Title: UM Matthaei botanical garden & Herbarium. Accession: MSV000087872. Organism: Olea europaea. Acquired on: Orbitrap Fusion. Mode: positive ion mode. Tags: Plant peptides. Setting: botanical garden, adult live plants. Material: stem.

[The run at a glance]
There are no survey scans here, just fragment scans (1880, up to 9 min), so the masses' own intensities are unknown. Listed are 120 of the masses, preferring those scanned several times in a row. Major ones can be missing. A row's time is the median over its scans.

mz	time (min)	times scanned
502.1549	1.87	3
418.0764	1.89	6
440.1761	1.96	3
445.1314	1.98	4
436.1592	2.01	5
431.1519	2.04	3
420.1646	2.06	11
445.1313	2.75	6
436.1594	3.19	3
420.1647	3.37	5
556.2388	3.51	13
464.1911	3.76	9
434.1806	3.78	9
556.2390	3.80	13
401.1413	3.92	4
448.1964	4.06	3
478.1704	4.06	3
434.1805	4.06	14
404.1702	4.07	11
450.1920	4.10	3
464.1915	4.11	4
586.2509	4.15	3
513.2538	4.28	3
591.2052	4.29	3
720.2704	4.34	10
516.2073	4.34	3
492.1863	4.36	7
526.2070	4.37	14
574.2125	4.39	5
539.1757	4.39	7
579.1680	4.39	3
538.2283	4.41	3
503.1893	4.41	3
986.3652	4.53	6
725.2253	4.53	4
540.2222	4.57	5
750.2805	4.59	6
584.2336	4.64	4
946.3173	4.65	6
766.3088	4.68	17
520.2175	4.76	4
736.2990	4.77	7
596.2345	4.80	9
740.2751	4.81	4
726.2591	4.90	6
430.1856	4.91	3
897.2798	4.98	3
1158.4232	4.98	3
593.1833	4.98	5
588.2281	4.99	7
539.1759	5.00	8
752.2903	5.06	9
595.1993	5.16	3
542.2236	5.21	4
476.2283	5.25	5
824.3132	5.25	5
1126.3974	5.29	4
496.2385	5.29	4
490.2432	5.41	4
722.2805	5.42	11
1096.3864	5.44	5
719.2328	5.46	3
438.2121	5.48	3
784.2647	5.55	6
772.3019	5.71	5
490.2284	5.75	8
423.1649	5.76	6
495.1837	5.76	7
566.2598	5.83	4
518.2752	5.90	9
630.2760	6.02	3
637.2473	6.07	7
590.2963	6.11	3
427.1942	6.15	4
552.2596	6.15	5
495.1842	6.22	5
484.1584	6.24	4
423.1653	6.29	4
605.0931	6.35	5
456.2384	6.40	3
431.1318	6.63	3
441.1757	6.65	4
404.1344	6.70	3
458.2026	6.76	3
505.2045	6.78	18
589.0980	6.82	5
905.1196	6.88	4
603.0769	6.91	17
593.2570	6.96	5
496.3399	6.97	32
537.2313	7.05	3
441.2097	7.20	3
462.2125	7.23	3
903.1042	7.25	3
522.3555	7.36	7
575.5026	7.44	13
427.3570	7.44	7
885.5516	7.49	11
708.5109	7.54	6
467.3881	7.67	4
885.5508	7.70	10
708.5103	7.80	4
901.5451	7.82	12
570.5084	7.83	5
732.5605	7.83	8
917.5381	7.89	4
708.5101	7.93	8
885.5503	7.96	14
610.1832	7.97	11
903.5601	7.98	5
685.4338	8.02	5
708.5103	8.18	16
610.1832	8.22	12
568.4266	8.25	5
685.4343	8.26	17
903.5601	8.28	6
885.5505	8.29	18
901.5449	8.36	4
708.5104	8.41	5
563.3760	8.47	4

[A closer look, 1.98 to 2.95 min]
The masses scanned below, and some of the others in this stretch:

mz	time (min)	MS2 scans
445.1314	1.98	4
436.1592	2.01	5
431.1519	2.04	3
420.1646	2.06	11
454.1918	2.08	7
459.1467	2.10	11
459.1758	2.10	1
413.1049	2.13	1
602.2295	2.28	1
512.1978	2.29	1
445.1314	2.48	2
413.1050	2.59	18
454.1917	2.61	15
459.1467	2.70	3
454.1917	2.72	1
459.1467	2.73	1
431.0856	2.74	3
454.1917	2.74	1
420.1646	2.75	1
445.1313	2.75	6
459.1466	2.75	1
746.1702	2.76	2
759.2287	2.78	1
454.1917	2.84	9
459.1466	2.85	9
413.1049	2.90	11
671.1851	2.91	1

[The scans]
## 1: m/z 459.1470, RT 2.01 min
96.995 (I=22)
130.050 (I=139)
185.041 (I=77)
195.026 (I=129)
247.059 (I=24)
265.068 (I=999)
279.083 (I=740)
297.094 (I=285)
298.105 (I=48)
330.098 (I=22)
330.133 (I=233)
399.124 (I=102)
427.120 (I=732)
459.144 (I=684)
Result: Ion C18H28NaO12+, likely [M+Na]+ of C18H28O12; structure open. Likely class: Prenol lipids.
Peak assignments: 195.026 C7H8NaO5+; 265.068 C11H14NaO6+; 279.083 C12H16NaO6+; 297.094 C12H18NaO7+; 427.120 C17H24NaO11+ (CH4O lost); 459.144 C18H28NaO12+ precursor

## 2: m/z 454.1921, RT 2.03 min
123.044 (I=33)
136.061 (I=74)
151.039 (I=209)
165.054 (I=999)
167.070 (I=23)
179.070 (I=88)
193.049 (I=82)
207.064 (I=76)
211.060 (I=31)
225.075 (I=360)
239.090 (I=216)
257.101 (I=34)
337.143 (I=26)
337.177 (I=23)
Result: Ion C18H32NO12+, likely [M+NH4]+ of C18H28O12; structure open. Likely class: Prenol lipids.
Peak assignments: 151.039 C8H7O3+; 165.054 C9H9O3+; 179.070 C10H11O3+; 193.049 C10H9O4+; 207.064 C11H11O4+; 225.075 C11H13O5+; 239.090 C12H15O5+
Candidates for C18H28O12 [M+NH4]+, with the chance of each: Alpigenoside, COC(=O)CC1C(C(=O)OC)=COC(OC2OC(CO)C(O)C(O)C2O)C1C(C)O (0.15); COC1OC(OC2OC(CO)C(O)C(O)C2O)C2C(=C1OC(C)=O)CC(O)C2(C)O (0.07); other (0.78)

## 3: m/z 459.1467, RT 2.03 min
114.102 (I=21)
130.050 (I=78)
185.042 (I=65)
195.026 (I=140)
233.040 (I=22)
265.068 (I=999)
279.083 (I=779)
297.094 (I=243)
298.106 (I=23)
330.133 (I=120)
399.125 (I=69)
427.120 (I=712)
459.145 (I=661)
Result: Ion C18H28NaO12+, likely [M+Na]+ of C18H28O12; structure open. Likely class: Prenol lipids.
Peak assignments: 185.042 C6H10NaO5+; 195.026 C7H8NaO5+; 265.068 C11H14NaO6+; 279.083 C12H16NaO6+; 297.094 C12H18NaO7+; 399.125 C16H24NaO10+ (C2H4O2 lost); 427.120 C17H24NaO11+ (CH4O lost); 459.145 C18H28NaO12+ precursor

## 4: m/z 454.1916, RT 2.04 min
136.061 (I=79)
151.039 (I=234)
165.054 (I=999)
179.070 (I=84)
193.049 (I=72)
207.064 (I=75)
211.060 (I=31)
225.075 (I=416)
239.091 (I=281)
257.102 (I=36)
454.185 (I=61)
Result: Ion C18H32NO12+, likely [M+NH4]+ of C18H28O12; structure open. Likely class: Prenol lipids.
Peak assignments: 151.039 C8H7O3+; 165.054 C9H9O3+; 179.070 C10H11O3+; 193.049 C10H9O4+; 207.064 C11H11O4+; 225.075 C11H13O5+; 239.091 C12H15O5+
Candidates for C18H28O12 [M+NH4]+, with the chance of each: Alpigenoside, COC(=O)CC1C(C(=O)OC)=COC(OC2OC(CO)C(O)C(O)C2O)C1C(C)O (0.15); COC1OC(OC2OC(CO)C(O)C(O)C2O)C2C(=C1OC(C)=O)CC(O)C2(C)O (0.07); other (0.78)

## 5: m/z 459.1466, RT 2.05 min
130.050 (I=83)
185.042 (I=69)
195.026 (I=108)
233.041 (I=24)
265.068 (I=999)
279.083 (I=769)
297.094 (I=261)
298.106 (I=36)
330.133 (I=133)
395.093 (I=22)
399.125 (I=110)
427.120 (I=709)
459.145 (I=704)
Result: Ion C18H28NaO12+, likely [M+Na]+ of C18H28O12; structure open. Likely class: Prenol lipids.
Peak assignments: 185.042 C6H10NaO5+; 195.026 C7H8NaO5+; 265.068 C11H14NaO6+; 279.083 C12H16NaO6+; 297.094 C12H18NaO7+; 399.125 C16H24NaO10+ (C2H4O2 lost); 427.120 C17H24NaO11+ (CH4O lost); 459.145 C18H28NaO12+ precursor

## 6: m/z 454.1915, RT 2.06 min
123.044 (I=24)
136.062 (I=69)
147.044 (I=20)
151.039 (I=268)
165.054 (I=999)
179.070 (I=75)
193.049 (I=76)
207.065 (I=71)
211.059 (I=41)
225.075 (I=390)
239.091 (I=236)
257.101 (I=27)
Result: Ion C18H32NO12+, likely [M+NH4]+ of C18H28O12; structure open. Likely class: Prenol lipids.
Peak assignments: 151.039 C8H7O3+; 165.054 C9H9O3+; 179.070 C10H11O3+; 193.049 C10H9O4+; 207.065 C11H11O4+; 211.059 C10H11O5+; 225.075 C11H13O5+; 239.091 C12H15O5+
Candidates for C18H28O12 [M+NH4]+, with the chance of each: Alpigenoside, COC(=O)CC1C(C(=O)OC)=COC(OC2OC(CO)C(O)C(O)C2O)C1C(C)O (0.15); COC1OC(OC2OC(CO)C(O)C(O)C2O)C2C(=C1OC(C)=O)CC(O)C2(C)O (0.07); other (0.78)

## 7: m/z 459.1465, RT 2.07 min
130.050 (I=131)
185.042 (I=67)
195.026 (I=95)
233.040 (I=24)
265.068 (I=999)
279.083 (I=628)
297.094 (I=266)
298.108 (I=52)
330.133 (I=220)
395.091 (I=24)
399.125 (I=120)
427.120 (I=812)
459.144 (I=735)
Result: Ion C18H28NaO12+, likely [M+Na]+ of C18H28O12; structure open. Likely class: Prenol lipids.
Peak assignments: 185.042 C6H10NaO5+; 195.026 C7H8NaO5+; 265.068 C11H14NaO6+; 279.083 C12H16NaO6+; 297.094 C12H18NaO7+; 399.125 C16H24NaO10+ (C2H4O2 lost); 427.120 C17H24NaO11+ (CH4O lost); 459.144 C18H28NaO12+ precursor

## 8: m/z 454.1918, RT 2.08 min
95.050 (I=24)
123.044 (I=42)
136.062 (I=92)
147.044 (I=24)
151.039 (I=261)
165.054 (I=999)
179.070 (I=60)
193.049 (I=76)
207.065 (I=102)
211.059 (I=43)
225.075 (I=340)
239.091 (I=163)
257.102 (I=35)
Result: Ion C18H32NO12+, likely [M+NH4]+ of C18H28O12; structure open. Likely class: Prenol lipids.
Peak assignments: 123.044 C7H7O2+; 151.039 C8H7O3+; 165.054 C9H9O3+; 179.070 C10H11O3+; 193.049 C10H9O4+; 207.065 C11H11O4+; 211.059 C10H11O5+; 225.075 C11H13O5+; 239.091 C12H15O5+
Candidates for C18H28O12 [M+NH4]+, with the chance of each: Alpigenoside, COC(=O)CC1C(C(=O)OC)=COC(OC2OC(CO)C(O)C(O)C2O)C1C(C)O (0.15); COC1OC(OC2OC(CO)C(O)C(O)C2O)C2C(=C1OC(C)=O)CC(O)C2(C)O (0.07); other (0.78)

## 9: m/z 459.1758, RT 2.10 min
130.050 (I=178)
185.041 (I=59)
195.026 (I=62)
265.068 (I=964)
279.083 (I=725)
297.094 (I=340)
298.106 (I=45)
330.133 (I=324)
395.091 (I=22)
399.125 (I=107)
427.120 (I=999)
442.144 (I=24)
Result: Losses from the precursor: C5H7NO3 to 330.133. By mass alone: 130.050 C5H8NO3+. Formula: undetermined. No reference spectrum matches.

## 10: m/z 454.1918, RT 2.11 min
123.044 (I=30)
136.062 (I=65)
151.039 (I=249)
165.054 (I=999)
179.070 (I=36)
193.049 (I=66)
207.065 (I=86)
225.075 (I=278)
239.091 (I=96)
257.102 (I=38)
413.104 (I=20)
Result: Ion C18H32NO12+, likely [M+NH4]+ of C18H28O12; structure open. Likely class: Prenol lipids.
Peak assignments: 151.039 C8H7O3+; 165.054 C9H9O3+; 193.049 C10H9O4+; 207.065 C11H11O4+; 225.075 C11H13O5+; 239.091 C12H15O5+
Candidates for C18H28O12 [M+NH4]+, with the chance of each: Alpigenoside, COC(=O)CC1C(C(=O)OC)=COC(OC2OC(CO)C(O)C(O)C2O)C1C(C)O (0.15); COC1OC(OC2OC(CO)C(O)C(O)C2O)C2C(=C1OC(C)=O)CC(O)C2(C)O (0.07); other (0.78)

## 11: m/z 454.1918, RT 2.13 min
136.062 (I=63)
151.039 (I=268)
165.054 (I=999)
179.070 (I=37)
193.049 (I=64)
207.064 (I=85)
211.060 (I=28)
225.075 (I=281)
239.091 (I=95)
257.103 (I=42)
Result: Ion C18H32NO12+, likely [M+NH4]+ of C18H28O12; structure open. Likely class: Prenol lipids.
Peak assignments: 151.039 C8H7O3+; 165.054 C9H9O3+; 193.049 C10H9O4+; 207.064 C11H11O4+; 225.075 C11H13O5+; 239.091 C12H15O5+; 257.103 C12H17O6+
Candidates for C18H28O12 [M+NH4]+, with the chance of each: Alpigenoside, COC(=O)CC1C(C(=O)OC)=COC(OC2OC(CO)C(O)C(O)C2O)C1C(C)O (0.15); COC1OC(OC2OC(CO)C(O)C(O)C2O)C2C(=C1OC(C)=O)CC(O)C2(C)O (0.07); other (0.78)

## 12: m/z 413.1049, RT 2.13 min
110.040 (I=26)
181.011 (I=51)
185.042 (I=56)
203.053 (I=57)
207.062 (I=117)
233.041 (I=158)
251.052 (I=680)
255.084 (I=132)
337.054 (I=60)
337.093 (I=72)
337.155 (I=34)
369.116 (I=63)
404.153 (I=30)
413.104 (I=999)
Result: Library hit: Secologanoside 7-methyl ester; C16H22O11; [M+Na]+; OC(=O)CC1C(C(=O)O)=COC(OC2OC(CO)C(O)C(O)C2O)C1C=C. No standard was run, so an isomer is possible. (Lipids and lipid-like molecules / Prenol lipids).
Peak assignments: 181.011 C6H6NaO5+; 185.042 C6H10NaO5+; 203.053 C6H12NaO6+; 207.062 C9H12NaO4+; 233.041 C10H10NaO5+; 251.052 C10H12NaO6+; 255.084 C10H16NaO6+; 369.116 C15H22NaO9+ (CO2 lost); 413.104 C16H22NaO11+ precursor

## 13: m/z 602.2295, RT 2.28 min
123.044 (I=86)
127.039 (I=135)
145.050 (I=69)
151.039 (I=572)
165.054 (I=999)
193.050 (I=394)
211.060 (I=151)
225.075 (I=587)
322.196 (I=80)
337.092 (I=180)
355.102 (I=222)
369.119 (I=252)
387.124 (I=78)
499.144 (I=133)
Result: By mass alone: 127.039 C6H7O3+, 123.044 C7H7O2+. Formula: undetermined. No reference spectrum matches.

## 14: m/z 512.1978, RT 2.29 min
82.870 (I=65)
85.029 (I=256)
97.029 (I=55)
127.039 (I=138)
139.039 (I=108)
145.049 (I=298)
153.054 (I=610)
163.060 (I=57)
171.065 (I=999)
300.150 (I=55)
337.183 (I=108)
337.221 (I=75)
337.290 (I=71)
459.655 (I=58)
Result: Ion C20H34NO14+, likely [M+NH4]+ of C20H30O14; structure open.
Peak assignments: 85.029 C4H5O2+; 97.029 C5H5O2+; 127.039 C6H7O3+; 139.039 C7H7O3+; 145.049 C6H9O4+; 153.054 C8H9O3+; 163.060 C6H11O5+; 171.065 C8H11O4+

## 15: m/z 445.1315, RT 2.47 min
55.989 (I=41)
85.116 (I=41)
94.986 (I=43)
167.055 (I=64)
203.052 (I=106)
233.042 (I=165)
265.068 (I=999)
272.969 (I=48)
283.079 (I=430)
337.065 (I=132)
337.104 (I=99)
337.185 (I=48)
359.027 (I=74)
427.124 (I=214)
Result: Losses from the precursor: C6H10O5 to 283.079, C6H12O6 to 265.068. Formula: undetermined. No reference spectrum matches.

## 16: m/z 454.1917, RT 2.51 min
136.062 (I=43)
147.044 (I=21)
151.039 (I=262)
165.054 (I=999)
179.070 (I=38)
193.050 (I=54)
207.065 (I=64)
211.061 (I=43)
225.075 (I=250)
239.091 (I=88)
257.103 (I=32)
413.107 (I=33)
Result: Ion C18H32NO12+, likely [M+NH4]+ of C18H28O12; structure open. Likely class: Prenol lipids.
Peak assignments: 151.039 C8H7O3+; 165.054 C9H9O3+; 193.050 C10H9O4+; 207.065 C11H11O4+; 211.061 C10H11O5+; 225.075 C11H13O5+; 239.091 C12H15O5+
Candidates for C18H28O12 [M+NH4]+, with the chance of each: Alpigenoside, COC(=O)CC1C(C(=O)OC)=COC(OC2OC(CO)C(O)C(O)C2O)C1C(C)O (0.15); COC1OC(OC2OC(CO)C(O)C(O)C2O)C2C(=C1OC(C)=O)CC(O)C2(C)O (0.07); other (0.78)

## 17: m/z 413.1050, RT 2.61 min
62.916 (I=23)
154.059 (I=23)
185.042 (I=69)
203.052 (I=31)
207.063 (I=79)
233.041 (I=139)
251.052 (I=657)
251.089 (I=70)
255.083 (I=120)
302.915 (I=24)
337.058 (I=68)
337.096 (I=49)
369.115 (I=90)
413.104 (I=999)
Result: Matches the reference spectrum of Secologanoside 7-methyl ester. Formula C16H22O11, ion [M+Na]+, structure C1(O)C(CO)OC(OC2OC=C(C(=O)O)C(CC(=O)O)C2C=C)C(O)C1O. Regioisomers cannot be ruled out by MS2. Class: Prenol lipids.
Peak assignments: 185.042 C6H10NaO5+; 203.052 C6H12NaO6+; 207.063 C9H12NaO4+; 233.041 C10H10NaO5+; 251.052 C10H12NaO6+; 255.083 C10H16NaO6+; 369.115 C15H22NaO9+ (CO2 lost); 413.104 C16H22NaO11+ precursor

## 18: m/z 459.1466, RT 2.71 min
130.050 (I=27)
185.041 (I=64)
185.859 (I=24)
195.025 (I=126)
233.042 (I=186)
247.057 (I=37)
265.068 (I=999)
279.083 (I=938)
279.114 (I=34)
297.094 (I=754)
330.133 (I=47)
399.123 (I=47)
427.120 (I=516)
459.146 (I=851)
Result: Ion C18H28NaO12+, likely [M+Na]+ of C18H28O12; structure open. Likely class: Prenol lipids.
Peak assignments: 185.041 C6H10NaO5+; 195.025 C7H8NaO5+; 233.042 C10H10NaO5+; 265.068 C11H14NaO6+; 279.083 C12H16NaO6+; 297.094 C12H18NaO7+; 427.120 C17H24NaO11+ (CH4O lost); 459.146 C18H28NaO12+ precursor

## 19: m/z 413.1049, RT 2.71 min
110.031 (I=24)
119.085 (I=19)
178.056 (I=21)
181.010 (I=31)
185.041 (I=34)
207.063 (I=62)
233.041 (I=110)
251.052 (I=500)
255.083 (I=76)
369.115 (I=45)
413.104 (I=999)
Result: [M+Na]+ of Secologanoside 7-methyl ester (C16H22O11); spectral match. C1(OC2OC(CO)C(O)C(O)C2O)OC=C(C(=O)O)C(CC(=O)O)C1C=C Regioisomers cannot be ruled out by MS2. (Lipids and lipid-like molecules > Prenol lipids).
Peak assignments: 181.010 C6H6NaO5+; 185.041 C6H10NaO5+; 207.063 C9H12NaO4+; 233.041 C10H10NaO5+; 251.052 C10H12NaO6+; 255.083 C10H16NaO6+; 369.115 C15H22NaO9+ (CO2 lost); 413.104 C16H22NaO11+ precursor

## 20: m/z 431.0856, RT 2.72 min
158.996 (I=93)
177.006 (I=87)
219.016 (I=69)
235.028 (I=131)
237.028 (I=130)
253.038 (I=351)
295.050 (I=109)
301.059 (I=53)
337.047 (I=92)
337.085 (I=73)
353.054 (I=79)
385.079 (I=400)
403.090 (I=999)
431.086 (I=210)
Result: Reads as metal adduct ion.

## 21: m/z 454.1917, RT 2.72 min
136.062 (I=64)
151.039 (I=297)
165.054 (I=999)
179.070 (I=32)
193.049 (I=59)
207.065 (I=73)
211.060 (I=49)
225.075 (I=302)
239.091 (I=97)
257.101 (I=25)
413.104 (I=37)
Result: Ion C18H32NO12+, likely [M+NH4]+ of C18H28O12; structure open. Likely class: Prenol lipids.
Peak assignments: 151.039 C8H7O3+; 165.054 C9H9O3+; 193.049 C10H9O4+; 207.065 C11H11O4+; 211.060 C10H11O5+; 225.075 C11H13O5+; 239.091 C12H15O5+
Candidates for C18H28O12 [M+NH4]+, with the chance of each: Alpigenoside, COC(=O)CC1C(C(=O)OC)=COC(OC2OC(CO)C(O)C(O)C2O)C1C(C)O (0.15); COC1OC(OC2OC(CO)C(O)C(O)C2O)C2C(=C1OC(C)=O)CC(O)C2(C)O (0.07); other (0.78)

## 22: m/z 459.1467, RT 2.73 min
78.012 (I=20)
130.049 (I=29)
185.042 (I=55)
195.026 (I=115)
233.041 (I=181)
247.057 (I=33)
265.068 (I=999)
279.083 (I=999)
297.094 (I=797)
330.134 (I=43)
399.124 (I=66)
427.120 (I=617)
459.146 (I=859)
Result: Ion C18H28NaO12+, likely [M+Na]+ of C18H28O12; structure open. Likely class: Prenol lipids.
Peak assignments: 185.042 C6H10NaO5+; 195.026 C7H8NaO5+; 233.041 C10H10NaO5+; 265.068 C11H14NaO6+; 279.083 C12H16NaO6+; 297.094 C12H18NaO7+; 399.124 C16H24NaO10+ (C2H4O2 lost); 427.120 C17H24NaO11+ (CH4O lost); 459.146 C18H28NaO12+ precursor

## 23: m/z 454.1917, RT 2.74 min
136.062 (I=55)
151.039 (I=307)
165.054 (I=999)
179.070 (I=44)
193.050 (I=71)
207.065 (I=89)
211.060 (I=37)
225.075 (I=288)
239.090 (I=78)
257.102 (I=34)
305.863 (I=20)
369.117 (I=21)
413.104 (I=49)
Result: Ion C18H32NO12+, likely [M+NH4]+ of C18H28O12; structure open. Likely class: Prenol lipids.
Peak assignments: 151.039 C8H7O3+; 165.054 C9H9O3+; 179.070 C10H11O3+; 193.050 C10H9O4+; 207.065 C11H11O4+; 225.075 C11H13O5+; 239.090 C12H15O5+
Candidates for C18H28O12 [M+NH4]+, with the chance of each: Alpigenoside, COC(=O)CC1C(C(=O)OC)=COC(OC2OC(CO)C(O)C(O)C2O)C1C(C)O (0.15); COC1OC(OC2OC(CO)C(O)C(O)C2O)C2C(=C1OC(C)=O)CC(O)C2(C)O (0.07); other (0.78)

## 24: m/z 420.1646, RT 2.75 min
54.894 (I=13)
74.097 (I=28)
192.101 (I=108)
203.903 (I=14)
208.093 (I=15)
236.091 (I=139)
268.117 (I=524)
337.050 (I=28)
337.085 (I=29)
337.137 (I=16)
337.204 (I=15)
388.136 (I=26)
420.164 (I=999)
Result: Best ion formula, uncertain: C21H26NO8+.
Peak assignments: 74.097 C4H12N+; 192.101 C11H14NO2+; 236.091 C12H14NO4+; 268.117 C13H18NO5+; 420.164 C21H26NO8+ precursor

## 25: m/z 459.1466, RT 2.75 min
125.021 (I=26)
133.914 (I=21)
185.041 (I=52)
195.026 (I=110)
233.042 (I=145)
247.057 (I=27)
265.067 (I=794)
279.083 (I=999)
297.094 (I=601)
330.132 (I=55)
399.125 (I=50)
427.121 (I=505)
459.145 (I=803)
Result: Ion C18H28NaO12+, likely [M+Na]+ of C18H28O12; structure open. Likely class: Prenol lipids.
Peak assignments: 185.041 C6H10NaO5+; 195.026 C7H8NaO5+; 233.042 C10H10NaO5+; 265.067 C11H14NaO6+; 279.083 C12H16NaO6+; 297.094 C12H18NaO7+; 399.125 C16H24NaO10+ (C2H4O2 lost); 427.121 C17H24NaO11+ (CH4O lost); 459.145 C18H28NaO12+ precursor

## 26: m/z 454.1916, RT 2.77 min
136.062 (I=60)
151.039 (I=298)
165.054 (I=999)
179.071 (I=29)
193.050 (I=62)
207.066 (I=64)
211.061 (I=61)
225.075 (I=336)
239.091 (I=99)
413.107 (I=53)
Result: Ion C18H32NO12+, likely [M+NH4]+ of C18H28O12; structure open. Likely class: Prenol lipids.
Peak assignments: 151.039 C8H7O3+; 165.054 C9H9O3+; 193.050 C10H9O4+; 207.066 C11H11O4+; 211.061 C10H11O5+; 225.075 C11H13O5+; 239.091 C12H15O5+
Candidates for C18H28O12 [M+NH4]+, with the chance of each: Alpigenoside, COC(=O)CC1C(C(=O)OC)=COC(OC2OC(CO)C(O)C(O)C2O)C1C(C)O (0.15); COC1OC(OC2OC(CO)C(O)C(O)C2O)C2C(=C1OC(C)=O)CC(O)C2(C)O (0.07); other (0.78)

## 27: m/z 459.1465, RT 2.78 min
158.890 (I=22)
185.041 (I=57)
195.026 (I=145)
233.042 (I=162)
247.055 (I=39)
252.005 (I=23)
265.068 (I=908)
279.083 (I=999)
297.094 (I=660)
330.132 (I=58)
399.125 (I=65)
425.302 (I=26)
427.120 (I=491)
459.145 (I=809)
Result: Ion C18H28NaO12+, likely [M+Na]+ of C18H28O12; structure open. Likely class: Prenol lipids.
Peak assignments: 185.041 C6H10NaO5+; 195.026 C7H8NaO5+; 233.042 C10H10NaO5+; 265.068 C11H14NaO6+; 279.083 C12H16NaO6+; 297.094 C12H18NaO7+; 399.125 C16H24NaO10+ (C2H4O2 lost); 427.120 C17H24NaO11+ (CH4O lost); 459.145 C18H28NaO12+ precursor

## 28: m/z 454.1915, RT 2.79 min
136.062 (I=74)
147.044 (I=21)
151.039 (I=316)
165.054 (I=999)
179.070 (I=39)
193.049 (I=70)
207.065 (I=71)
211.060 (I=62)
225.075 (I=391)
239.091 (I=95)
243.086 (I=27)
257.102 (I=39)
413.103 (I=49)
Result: Ion C18H32NO12+, likely [M+NH4]+ of C18H28O12; structure open. Likely class: Prenol lipids.
Peak assignments: 151.039 C8H7O3+; 165.054 C9H9O3+; 193.049 C10H9O4+; 207.065 C11H11O4+; 211.060 C10H11O5+; 225.075 C11H13O5+; 239.091 C12H15O5+
Candidates for C18H28O12 [M+NH4]+, with the chance of each: Alpigenoside, COC(=O)CC1C(C(=O)OC)=COC(OC2OC(CO)C(O)C(O)C2O)C1C(C)O (0.15); COC1OC(OC2OC(CO)C(O)C(O)C2O)C2C(=C1OC(C)=O)CC(O)C2(C)O (0.07); other (0.78)

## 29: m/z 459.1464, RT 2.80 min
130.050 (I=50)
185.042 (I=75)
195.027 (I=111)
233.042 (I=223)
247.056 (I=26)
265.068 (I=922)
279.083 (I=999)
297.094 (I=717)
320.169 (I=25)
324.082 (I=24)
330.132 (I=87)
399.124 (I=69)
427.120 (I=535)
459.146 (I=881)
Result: Ion C18H28NaO12+, likely [M+Na]+ of C18H28O12; structure open. Likely class: Prenol lipids.
Peak assignments: 185.042 C6H10NaO5+; 195.027 C7H8NaO5+; 233.042 C10H10NaO5+; 265.068 C11H14NaO6+; 279.083 C12H16NaO6+; 297.094 C12H18NaO7+; 399.124 C16H24NaO10+ (C2H4O2 lost); 427.120 C17H24NaO11+ (CH4O lost); 459.146 C18H28NaO12+ precursor

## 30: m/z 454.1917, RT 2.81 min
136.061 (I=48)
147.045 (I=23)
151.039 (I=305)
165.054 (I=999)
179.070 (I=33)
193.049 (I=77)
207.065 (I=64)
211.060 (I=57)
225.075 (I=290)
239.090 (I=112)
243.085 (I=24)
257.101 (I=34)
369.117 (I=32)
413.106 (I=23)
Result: Ion C18H32NO12+, likely [M+NH4]+ of C18H28O12; structure open. Likely class: Prenol lipids.
Peak assignments: 151.039 C8H7O3+; 165.054 C9H9O3+; 193.049 C10H9O4+; 207.065 C11H11O4+; 211.060 C10H11O5+; 225.075 C11H13O5+; 239.090 C12H15O5+
Candidates for C18H28O12 [M+NH4]+, with the chance of each: Alpigenoside, COC(=O)CC1C(C(=O)OC)=COC(OC2OC(CO)C(O)C(O)C2O)C1C(C)O (0.15); COC1OC(OC2OC(CO)C(O)C(O)C2O)C2C(=C1OC(C)=O)CC(O)C2(C)O (0.07); other (0.78)

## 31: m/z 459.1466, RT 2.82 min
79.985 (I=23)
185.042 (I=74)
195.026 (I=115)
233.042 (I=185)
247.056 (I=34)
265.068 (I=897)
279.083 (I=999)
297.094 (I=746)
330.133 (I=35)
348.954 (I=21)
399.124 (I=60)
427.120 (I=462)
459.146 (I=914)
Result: Ion C18H28NaO12+, likely [M+Na]+ of C18H28O12; structure open. Likely class: Prenol lipids.
Peak assignments: 185.042 C6H10NaO5+; 195.026 C7H8NaO5+; 233.042 C10H10NaO5+; 265.068 C11H14NaO6+; 279.083 C12H16NaO6+; 297.094 C12H18NaO7+; 399.124 C16H24NaO10+ (C2H4O2 lost); 427.120 C17H24NaO11+ (CH4O lost); 459.146 C18H28NaO12+ precursor

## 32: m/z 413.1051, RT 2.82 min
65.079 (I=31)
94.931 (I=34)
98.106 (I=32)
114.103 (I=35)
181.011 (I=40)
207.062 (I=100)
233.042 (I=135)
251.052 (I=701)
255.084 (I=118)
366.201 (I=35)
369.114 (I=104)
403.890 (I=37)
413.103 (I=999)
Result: Putatively Secologanoside 7-methyl ester (C16H22O11, [M+Na]+): OC(=O)C1=COC(OC2OC(CO)C(O)C(O)C2O)C(C=C)C1CC(=O)O Regioisomers cannot be ruled out by MS2. Belongs to Prenol lipids.
Peak assignments: 181.011 C6H6NaO5+; 207.062 C9H12NaO4+; 233.042 C10H10NaO5+; 251.052 C10H12NaO6+; 255.084 C10H16NaO6+; 369.114 C15H22NaO9+ (CO2 lost); 413.103 C16H22NaO11+ precursor

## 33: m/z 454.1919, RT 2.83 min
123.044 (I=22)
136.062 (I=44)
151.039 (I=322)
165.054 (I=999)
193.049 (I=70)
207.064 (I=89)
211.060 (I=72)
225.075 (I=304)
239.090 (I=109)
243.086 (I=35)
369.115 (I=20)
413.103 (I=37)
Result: Ion C18H32NO12+, likely [M+NH4]+ of C18H28O12; structure open. Likely class: Prenol lipids.
Peak assignments: 151.039 C8H7O3+; 165.054 C9H9O3+; 193.049 C10H9O4+; 207.064 C11H11O4+; 211.060 C10H11O5+; 225.075 C11H13O5+; 239.090 C12H15O5+
Candidates for C18H28O12 [M+NH4]+, with the chance of each: Alpigenoside, COC(=O)CC1C(C(=O)OC)=COC(OC2OC(CO)C(O)C(O)C2O)C1C(C)O (0.15); COC1OC(OC2OC(CO)C(O)C(O)C2O)C2C(=C1OC(C)=O)CC(O)C2(C)O (0.07); other (0.78)

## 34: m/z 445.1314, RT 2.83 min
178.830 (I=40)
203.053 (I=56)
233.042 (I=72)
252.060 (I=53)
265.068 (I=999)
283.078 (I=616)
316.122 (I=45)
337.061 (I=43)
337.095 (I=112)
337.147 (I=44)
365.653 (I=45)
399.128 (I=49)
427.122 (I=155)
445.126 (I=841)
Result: Losses from the precursor: C6H10O5 to 283.078, C6H12O6 to 265.068. Formula candidates: C24H21N4O3S+ 0.10. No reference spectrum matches.

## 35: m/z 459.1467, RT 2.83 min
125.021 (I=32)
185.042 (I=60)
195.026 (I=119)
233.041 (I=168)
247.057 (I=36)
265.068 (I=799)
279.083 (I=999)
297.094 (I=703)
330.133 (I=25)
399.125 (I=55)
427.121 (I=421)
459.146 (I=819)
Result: Ion C18H28NaO12+, likely [M+Na]+ of C18H28O12; structure open. Likely class: Prenol lipids.
Peak assignments: 185.042 C6H10NaO5+; 195.026 C7H8NaO5+; 233.041 C10H10NaO5+; 265.068 C11H14NaO6+; 279.083 C12H16NaO6+; 297.094 C12H18NaO7+; 399.125 C16H24NaO10+ (C2H4O2 lost); 427.121 C17H24NaO11+ (CH4O lost); 459.146 C18H28NaO12+ precursor

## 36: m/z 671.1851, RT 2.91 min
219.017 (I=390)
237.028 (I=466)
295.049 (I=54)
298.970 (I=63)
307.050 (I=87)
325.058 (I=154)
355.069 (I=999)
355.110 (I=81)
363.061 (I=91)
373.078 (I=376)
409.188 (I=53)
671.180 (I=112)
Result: Reads as siloxane background ion.

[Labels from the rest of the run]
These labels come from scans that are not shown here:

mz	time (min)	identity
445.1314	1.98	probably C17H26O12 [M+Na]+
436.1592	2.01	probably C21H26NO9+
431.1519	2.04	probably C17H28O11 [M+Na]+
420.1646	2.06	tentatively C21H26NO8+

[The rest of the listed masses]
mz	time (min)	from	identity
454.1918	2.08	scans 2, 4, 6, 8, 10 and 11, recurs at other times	probably C18H28O12 [M+NH4]+ (perhaps background, or a peak's tail)
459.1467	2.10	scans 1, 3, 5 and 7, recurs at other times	probably C18H28O12 [M+Na]+ (perhaps background, or a peak's tail)
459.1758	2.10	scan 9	not assigned
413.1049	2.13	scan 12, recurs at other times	putatively Secologanoside 7-methyl ester or an isomer, C16H22O11 [M+Na]+ (perhaps background, or a peak's tail)
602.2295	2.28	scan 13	not assigned
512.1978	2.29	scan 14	probably C20H30O14 [M+NH4]+
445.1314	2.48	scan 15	not assigned
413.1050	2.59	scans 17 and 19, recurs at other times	putatively Secologanoside 7-methyl ester or an isomer, C16H22O11 [M+Na]+ (perhaps background, or a peak's tail)
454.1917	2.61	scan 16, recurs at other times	probably C18H28O12 [M+NH4]+ (perhaps background, or a peak's tail)
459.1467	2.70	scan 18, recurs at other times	probably C18H28O12 [M+Na]+ (perhaps background, or a peak's tail)
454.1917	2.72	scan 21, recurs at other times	probably C18H28O12 [M+NH4]+ (perhaps background, or a peak's tail)
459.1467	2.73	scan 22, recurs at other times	probably C18H28O12 [M+Na]+ (perhaps background, or a peak's tail)
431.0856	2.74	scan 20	probably a metal adduct ion
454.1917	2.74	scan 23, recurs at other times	probably C18H28O12 [M+NH4]+ (perhaps background, or a peak's tail)
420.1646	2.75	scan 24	tentatively C21H26NO8+
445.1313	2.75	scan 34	not assigned
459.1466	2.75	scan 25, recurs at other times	probably C18H28O12 [M+Na]+ (perhaps background, or a peak's tail)
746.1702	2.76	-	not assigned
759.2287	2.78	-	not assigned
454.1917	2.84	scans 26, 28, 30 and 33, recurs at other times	probably C18H28O12 [M+NH4]+ (perhaps background, or a peak's tail)
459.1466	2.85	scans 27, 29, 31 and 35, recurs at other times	probably C18H28O12 [M+Na]+ (perhaps background, or a peak's tail)
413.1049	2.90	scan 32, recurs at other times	putatively Secologanoside 7-methyl ester or an isomer, C16H22O11 [M+Na]+ (perhaps background, or a peak's tail)
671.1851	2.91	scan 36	probably a siloxane background ion